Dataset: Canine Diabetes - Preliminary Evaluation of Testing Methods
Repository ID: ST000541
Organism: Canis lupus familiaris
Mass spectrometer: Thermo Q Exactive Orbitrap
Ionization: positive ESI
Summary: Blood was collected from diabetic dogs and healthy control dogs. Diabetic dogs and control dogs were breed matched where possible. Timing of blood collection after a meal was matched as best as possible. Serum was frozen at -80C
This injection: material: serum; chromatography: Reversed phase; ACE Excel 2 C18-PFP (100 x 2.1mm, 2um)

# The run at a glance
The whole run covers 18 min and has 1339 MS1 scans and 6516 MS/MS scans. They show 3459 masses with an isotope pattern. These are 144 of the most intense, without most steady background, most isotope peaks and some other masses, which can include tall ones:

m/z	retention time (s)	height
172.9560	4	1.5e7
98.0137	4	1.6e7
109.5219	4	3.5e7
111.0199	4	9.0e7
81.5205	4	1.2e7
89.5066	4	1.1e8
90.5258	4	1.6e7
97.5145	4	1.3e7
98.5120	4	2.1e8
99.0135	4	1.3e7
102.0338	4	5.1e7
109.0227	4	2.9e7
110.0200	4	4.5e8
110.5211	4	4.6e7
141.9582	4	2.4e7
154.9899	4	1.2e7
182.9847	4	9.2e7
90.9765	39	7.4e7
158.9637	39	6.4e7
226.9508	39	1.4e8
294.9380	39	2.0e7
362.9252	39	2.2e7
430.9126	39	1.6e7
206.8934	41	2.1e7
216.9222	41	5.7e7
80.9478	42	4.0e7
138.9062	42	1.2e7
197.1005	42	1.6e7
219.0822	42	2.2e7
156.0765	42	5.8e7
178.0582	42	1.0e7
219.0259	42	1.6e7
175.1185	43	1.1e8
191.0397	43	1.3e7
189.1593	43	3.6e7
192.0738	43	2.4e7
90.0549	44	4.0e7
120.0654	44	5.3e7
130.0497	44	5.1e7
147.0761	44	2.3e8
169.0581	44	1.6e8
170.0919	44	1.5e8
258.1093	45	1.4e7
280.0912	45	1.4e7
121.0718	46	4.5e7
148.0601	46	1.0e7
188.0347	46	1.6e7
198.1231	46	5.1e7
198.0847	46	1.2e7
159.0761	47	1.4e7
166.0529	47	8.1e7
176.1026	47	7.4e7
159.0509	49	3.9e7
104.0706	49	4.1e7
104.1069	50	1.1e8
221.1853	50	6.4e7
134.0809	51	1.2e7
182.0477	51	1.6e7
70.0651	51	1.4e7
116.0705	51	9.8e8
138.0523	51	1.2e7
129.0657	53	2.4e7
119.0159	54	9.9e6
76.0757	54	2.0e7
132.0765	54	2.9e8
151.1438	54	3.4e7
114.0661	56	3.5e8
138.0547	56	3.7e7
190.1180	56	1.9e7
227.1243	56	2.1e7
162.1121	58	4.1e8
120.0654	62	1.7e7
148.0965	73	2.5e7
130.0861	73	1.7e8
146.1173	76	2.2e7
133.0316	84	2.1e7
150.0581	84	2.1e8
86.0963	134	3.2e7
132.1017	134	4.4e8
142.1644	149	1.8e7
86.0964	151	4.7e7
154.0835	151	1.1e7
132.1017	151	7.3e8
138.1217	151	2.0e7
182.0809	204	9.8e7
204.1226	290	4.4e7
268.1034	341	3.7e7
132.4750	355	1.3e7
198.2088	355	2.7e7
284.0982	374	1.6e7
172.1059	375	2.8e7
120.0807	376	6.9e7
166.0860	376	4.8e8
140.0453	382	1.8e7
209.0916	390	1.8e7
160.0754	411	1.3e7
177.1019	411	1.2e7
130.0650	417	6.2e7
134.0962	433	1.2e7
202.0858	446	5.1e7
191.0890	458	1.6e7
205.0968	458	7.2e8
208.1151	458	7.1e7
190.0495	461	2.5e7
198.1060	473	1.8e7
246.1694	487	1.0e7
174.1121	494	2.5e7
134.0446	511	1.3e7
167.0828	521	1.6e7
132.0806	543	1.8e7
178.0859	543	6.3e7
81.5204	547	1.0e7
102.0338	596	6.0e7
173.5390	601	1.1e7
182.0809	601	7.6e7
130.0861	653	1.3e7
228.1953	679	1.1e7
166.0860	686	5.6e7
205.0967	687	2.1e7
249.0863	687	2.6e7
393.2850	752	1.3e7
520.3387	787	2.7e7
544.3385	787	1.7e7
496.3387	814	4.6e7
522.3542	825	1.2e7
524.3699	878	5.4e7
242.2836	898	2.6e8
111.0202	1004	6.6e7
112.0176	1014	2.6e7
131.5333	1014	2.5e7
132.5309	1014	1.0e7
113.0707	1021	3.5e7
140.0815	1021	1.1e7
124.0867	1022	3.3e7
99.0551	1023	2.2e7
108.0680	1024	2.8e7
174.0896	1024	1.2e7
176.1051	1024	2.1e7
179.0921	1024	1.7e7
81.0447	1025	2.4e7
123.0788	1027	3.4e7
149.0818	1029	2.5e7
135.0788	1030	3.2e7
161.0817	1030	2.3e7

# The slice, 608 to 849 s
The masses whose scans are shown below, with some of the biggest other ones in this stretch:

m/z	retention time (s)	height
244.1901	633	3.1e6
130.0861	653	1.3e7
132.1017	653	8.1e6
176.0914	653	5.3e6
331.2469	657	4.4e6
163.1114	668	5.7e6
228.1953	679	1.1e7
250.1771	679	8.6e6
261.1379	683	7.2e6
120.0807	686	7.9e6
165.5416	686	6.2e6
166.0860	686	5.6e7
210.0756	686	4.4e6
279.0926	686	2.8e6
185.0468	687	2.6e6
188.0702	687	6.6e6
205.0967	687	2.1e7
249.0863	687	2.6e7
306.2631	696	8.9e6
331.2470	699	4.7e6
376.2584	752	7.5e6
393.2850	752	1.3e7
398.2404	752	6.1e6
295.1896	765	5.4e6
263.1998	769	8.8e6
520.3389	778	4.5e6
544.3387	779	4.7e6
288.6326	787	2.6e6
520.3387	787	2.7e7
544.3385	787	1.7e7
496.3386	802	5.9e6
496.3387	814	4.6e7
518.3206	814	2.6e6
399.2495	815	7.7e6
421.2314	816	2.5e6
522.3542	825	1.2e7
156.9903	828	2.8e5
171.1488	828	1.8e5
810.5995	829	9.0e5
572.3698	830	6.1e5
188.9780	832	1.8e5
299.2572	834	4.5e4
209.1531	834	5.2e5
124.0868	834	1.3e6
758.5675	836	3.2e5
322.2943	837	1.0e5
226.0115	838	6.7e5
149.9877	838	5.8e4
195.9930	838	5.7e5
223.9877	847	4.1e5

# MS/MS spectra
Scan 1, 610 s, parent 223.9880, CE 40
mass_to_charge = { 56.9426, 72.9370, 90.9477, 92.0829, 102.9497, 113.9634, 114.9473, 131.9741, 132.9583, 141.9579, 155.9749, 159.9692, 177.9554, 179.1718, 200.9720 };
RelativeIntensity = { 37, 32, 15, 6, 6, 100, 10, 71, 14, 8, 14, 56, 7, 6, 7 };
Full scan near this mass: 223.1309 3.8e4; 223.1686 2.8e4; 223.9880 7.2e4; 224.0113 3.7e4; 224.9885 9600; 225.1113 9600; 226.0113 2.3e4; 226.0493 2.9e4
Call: Likely inorganic or metal-containing ion. (p = 0.80)

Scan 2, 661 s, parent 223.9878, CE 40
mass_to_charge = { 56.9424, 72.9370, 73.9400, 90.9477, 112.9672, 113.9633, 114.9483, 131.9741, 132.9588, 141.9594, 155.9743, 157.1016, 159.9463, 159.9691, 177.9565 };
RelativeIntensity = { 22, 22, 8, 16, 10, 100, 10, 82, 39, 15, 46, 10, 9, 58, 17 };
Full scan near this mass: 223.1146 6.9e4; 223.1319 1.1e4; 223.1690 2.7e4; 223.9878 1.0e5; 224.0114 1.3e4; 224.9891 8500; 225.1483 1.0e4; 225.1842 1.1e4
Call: Likely inorganic or metal-containing ion. (p = 0.80)

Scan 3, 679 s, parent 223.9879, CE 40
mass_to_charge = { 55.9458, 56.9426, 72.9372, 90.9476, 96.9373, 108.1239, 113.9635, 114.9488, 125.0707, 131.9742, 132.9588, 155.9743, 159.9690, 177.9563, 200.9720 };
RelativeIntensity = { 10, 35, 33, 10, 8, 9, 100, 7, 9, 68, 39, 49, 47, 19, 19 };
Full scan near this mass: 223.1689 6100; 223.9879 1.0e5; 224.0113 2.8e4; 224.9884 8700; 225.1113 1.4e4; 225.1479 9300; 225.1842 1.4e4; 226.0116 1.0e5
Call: Likely inorganic or metal-containing ion. (p = 0.80)

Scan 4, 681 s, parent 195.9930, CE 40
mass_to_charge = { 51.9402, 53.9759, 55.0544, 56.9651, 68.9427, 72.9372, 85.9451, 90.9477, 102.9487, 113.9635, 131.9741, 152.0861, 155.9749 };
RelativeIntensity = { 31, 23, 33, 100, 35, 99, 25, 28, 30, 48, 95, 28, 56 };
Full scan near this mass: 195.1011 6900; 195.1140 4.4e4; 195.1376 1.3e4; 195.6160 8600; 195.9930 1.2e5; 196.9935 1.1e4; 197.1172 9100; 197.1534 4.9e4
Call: Likely inorganic or metal-containing ion. (p = 0.80)

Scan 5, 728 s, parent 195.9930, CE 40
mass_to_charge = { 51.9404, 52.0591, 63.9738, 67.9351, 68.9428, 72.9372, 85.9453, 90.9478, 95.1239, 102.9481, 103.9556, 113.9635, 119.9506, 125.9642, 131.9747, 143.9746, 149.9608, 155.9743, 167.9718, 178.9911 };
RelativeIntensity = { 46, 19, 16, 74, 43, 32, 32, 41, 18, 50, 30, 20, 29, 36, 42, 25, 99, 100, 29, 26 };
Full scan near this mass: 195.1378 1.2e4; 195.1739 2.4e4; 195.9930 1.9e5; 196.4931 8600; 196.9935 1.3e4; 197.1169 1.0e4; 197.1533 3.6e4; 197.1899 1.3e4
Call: Likely inorganic or metal-containing ion. (p = 0.80)

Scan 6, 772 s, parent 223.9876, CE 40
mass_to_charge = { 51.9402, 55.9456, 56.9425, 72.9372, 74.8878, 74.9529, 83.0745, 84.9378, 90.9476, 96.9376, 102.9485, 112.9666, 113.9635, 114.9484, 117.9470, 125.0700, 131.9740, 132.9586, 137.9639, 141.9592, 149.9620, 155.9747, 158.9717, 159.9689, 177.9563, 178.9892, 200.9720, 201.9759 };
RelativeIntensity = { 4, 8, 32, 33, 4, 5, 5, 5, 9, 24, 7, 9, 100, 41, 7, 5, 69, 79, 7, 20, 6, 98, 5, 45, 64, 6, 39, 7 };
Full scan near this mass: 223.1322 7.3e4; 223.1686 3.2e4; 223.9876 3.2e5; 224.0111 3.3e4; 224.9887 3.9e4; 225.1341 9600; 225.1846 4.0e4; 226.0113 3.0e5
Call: Likely inorganic or metal-containing ion. (p = 0.80)

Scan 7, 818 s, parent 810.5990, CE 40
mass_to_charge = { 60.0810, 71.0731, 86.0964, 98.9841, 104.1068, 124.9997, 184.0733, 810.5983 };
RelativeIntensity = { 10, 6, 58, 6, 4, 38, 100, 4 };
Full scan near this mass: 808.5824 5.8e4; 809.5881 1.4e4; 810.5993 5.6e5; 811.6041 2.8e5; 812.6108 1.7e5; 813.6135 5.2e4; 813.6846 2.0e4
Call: Lipid: PC 38:4 (C46H84NO8P, [M+H]+).
Assigned peaks:
810.5983 = C46H85NO8P+ precursor
184.0733 = C5H15NO4P+
124.9997 = C2H6O4P+
98.9841 = H4O4P+
86.0964 = C5H12N+
60.0810 = C3H10N+

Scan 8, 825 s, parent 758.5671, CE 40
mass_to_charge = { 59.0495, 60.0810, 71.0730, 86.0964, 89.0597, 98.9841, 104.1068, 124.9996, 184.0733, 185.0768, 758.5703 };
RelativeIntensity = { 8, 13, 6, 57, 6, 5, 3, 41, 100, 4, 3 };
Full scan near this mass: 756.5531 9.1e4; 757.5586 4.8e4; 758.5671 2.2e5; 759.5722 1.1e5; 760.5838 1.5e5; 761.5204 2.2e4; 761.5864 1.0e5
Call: PC 34:2, C42H80NO8P, [M+H]+; phosphatidylcholine by its class-specific fragments.
Assigned peaks:
758.5703 = C42H81NO8P+ precursor
184.0733 = C5H15NO4P+
124.9996 = C2H6O4P+
98.9841 = H4O4P+
86.0964 = C5H12N+
60.0810 = C3H10N+
59.0495 = C3H7O+

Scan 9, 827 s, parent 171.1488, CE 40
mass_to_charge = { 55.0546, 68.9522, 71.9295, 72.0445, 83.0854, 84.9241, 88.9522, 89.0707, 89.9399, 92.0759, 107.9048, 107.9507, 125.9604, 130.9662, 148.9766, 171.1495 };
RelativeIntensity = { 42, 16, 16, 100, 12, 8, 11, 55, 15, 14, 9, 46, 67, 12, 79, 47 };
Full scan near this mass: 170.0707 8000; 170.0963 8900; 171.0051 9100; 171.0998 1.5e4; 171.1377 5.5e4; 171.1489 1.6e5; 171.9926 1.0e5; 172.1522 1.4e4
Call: [M+H]+ of C9H18N2O; a weak lead is 3-Cyclohexyl-1,1-dimethylurea, CN(C)C(=O)NC1CCCCC1 or something close to it. Some main peaks are unassigned, so the spectrum may be mixed.

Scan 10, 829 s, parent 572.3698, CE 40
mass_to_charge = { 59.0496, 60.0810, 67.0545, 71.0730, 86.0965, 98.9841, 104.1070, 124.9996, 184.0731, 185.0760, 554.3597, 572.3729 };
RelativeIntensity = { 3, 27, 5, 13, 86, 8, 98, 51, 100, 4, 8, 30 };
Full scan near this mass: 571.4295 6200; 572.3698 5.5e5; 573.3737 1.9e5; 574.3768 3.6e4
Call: Lipid: LPC 22:4 (C30H54NO7P, [M+H]+).
Assigned peaks:
572.3729 = C30H55NO7P+ precursor
554.3597 = C30H53NO6P+ loss of H2O
184.0731 = C5H15NO4P+
124.9996 = C2H6O4P+
104.1070 = C5H14NO+
98.9841 = H4O4P+
86.0965 = C5H12N+
67.0545 = C5H7+
60.0810 = C3H10N+

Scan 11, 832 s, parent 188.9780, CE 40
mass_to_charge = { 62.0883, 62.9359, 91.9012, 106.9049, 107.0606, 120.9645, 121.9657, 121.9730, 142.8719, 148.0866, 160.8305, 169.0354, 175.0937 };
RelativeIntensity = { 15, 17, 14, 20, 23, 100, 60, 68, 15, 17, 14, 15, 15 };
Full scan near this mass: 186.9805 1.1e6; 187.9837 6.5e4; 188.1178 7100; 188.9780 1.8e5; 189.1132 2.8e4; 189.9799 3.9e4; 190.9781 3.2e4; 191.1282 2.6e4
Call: Likely inorganic or metal-containing ion. (p = 0.80)

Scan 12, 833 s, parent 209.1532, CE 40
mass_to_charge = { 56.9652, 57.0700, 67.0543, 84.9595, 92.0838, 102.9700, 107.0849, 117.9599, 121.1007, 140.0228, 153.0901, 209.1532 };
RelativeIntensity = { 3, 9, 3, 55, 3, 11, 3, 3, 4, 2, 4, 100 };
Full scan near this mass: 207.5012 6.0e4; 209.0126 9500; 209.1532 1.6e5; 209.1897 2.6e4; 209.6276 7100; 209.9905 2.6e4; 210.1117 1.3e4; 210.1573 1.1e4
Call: Tentative composition C13H21O2+. A better scan would help confirm this.

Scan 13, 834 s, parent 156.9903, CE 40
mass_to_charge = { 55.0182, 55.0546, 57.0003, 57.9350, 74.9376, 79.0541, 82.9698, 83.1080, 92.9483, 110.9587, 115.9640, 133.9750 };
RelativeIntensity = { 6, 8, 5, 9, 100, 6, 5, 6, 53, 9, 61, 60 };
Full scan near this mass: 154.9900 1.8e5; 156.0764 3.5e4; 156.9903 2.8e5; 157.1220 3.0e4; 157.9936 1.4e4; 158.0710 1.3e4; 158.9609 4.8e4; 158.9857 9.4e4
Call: Likely inorganic or metal-containing ion. (p = 0.80)

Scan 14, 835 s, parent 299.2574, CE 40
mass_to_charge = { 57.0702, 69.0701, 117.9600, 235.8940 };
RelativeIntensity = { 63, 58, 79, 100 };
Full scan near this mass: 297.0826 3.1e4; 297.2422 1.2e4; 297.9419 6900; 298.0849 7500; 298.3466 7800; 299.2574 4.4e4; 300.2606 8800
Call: Tentative composition C18H35O3+. Some main peaks are unassigned, so the spectrum may be mixed.

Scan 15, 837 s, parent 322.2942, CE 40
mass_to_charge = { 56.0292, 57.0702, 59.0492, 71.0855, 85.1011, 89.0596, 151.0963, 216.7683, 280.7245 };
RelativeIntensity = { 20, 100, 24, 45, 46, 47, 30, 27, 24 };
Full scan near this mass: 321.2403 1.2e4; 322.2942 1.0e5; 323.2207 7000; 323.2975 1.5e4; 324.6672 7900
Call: Likely formula C17H36O4 ([M+NH4]+, ion C17H40NO4+). (p = 0.86).
Ranked candidates for C17H36O4 [M+NH4]+:
2-[2-(2-undecoxyethoxy)ethoxy]ethanol, CCCCCCCCCCCOCCOCCOCCO (47%)
not listed (53%)
Assigned peaks:
151.0963 = C6H15O4+
85.1011 = C6H13+
71.0855 = C5H11+
59.0492 = C3H7O+
57.0702 = C4H9+

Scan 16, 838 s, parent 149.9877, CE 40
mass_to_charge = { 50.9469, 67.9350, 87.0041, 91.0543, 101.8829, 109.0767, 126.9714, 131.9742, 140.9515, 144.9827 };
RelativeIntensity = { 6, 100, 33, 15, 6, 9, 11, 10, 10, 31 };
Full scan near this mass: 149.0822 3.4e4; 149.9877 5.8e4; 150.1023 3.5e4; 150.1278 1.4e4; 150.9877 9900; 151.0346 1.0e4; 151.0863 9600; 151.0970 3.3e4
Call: Likely inorganic or metal-containing ion. (p = 0.80)

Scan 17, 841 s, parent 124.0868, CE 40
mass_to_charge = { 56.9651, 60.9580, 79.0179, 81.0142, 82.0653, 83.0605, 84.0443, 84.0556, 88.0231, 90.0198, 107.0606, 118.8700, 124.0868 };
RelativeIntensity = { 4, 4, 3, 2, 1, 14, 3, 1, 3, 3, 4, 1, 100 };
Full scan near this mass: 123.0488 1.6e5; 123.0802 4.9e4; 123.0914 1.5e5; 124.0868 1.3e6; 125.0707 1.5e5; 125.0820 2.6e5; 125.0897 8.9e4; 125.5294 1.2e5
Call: Ion formula C6H10N3+; adduct and structure open.

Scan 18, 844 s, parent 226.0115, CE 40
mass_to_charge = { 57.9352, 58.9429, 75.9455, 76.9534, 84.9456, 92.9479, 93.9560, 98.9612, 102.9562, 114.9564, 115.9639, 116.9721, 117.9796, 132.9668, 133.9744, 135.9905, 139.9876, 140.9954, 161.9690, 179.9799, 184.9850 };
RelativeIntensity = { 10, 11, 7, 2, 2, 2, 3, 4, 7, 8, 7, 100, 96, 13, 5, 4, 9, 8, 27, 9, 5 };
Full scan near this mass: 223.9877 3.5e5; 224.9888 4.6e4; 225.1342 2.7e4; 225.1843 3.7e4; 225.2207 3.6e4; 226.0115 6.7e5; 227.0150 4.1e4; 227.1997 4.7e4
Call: Likely inorganic or metal-containing ion. (p = 0.80)

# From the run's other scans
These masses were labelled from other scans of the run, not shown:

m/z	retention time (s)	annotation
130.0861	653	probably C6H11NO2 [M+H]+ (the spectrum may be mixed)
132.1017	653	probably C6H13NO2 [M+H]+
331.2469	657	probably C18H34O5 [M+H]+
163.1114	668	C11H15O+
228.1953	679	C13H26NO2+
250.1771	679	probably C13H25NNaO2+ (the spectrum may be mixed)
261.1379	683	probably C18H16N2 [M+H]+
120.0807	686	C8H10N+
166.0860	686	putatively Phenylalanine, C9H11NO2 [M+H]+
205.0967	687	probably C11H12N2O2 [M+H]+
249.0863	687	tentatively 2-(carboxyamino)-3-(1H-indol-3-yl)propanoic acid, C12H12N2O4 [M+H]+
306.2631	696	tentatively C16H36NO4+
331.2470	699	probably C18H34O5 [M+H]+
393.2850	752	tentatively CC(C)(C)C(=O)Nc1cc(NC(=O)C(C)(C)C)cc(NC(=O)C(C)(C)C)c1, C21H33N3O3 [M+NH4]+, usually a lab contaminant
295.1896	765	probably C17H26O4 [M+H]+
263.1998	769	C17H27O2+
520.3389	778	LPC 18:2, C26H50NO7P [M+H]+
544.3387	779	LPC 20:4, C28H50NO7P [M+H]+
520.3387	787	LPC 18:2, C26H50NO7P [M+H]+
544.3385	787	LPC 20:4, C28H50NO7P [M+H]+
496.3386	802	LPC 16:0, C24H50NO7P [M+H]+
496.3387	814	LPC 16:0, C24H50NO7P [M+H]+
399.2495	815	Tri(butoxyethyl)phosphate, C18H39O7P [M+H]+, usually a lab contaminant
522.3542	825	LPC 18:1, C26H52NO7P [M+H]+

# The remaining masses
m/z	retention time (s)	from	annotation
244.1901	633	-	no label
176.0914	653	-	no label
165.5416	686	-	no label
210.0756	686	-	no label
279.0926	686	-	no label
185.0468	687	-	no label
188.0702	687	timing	probably [M+H-NH3]+ of the molecule that gives 205.0967 (C11H12N2O2)
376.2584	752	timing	probably [M+H]+ of the molecule that gives 393.2850 (C21H33N3O3), usually a lab contaminant
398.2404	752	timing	probably [M+Na]+ of the molecule that gives 393.2850 (C21H33N3O3), usually a lab contaminant
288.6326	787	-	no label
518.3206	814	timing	probably [M+Na]+ of the molecule that gives 496.3387 (LPC 16:0)
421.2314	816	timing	probably [M+Na]+ of the molecule that gives 399.2495 (Tri(butoxyethyl)phosphate), usually a lab contaminant
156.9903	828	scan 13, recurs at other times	probably an inorganic or metal-containing ion (perhaps background, or a peak's tail)
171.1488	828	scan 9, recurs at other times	tentatively 3-Cyclohexyl-1,1-dimethylurea or an isomer, C9H18N2O [M+H]+ (the spectrum may be mixed) (perhaps background, or a peak's tail)
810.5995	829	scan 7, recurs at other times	PC 38:4, C46H84NO8P [M+H]+ (perhaps background, or a peak's tail)
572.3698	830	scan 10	LPC 22:4, C30H54NO7P [M+H]+
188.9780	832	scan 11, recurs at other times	probably an inorganic or metal-containing ion (perhaps background, or a peak's tail)
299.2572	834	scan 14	tentatively C18H35O3+ (the spectrum may be mixed)
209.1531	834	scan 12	tentatively C13H21O2+
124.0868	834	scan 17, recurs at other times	probably C6H10N3+ (perhaps background, or a peak's tail)
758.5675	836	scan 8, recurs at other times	PC 34:2, C42H80NO8P [M+H]+ (perhaps background, or a peak's tail)
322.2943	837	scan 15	probably C17H36O4 [M+NH4]+
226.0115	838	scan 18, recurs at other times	probably an inorganic or metal-containing ion (perhaps background, or a peak's tail)
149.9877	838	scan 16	probably an inorganic or metal-containing ion
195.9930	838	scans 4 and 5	probably an inorganic or metal-containing ion
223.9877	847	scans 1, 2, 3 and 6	probably an inorganic or metal-containing ion

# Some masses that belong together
- At 687 s, 2 masses probably come from one molecule, C11H12N2O2: 205.0967 [M+H]+ and 188.0702 [M+H-NH3]+.
- At 752 s, 3 masses probably come from one molecule, tentatively CC(C)(C)C(=O)Nc1cc(NC(=O)C(C)(C)C)cc(NC(=O)C(C)(C)C)c1 (C21H33N3O3), usually a lab contaminant: 393.2850 [M+NH4]+, 376.2584 [M+H]+ and 398.2404 [M+Na]+.
- At 814 s, 2 masses probably come from one molecule, LPC 16:0 (C24H50NO7P): 496.3387 [M+H]+ and 518.3206 [M+Na]+.
- At 815 s, 2 masses probably come from one molecule, Tri(butoxyethyl)phosphate (C18H39O7P), usually a lab contaminant: 399.2495 [M+H]+ and 421.2314 [M+Na]+.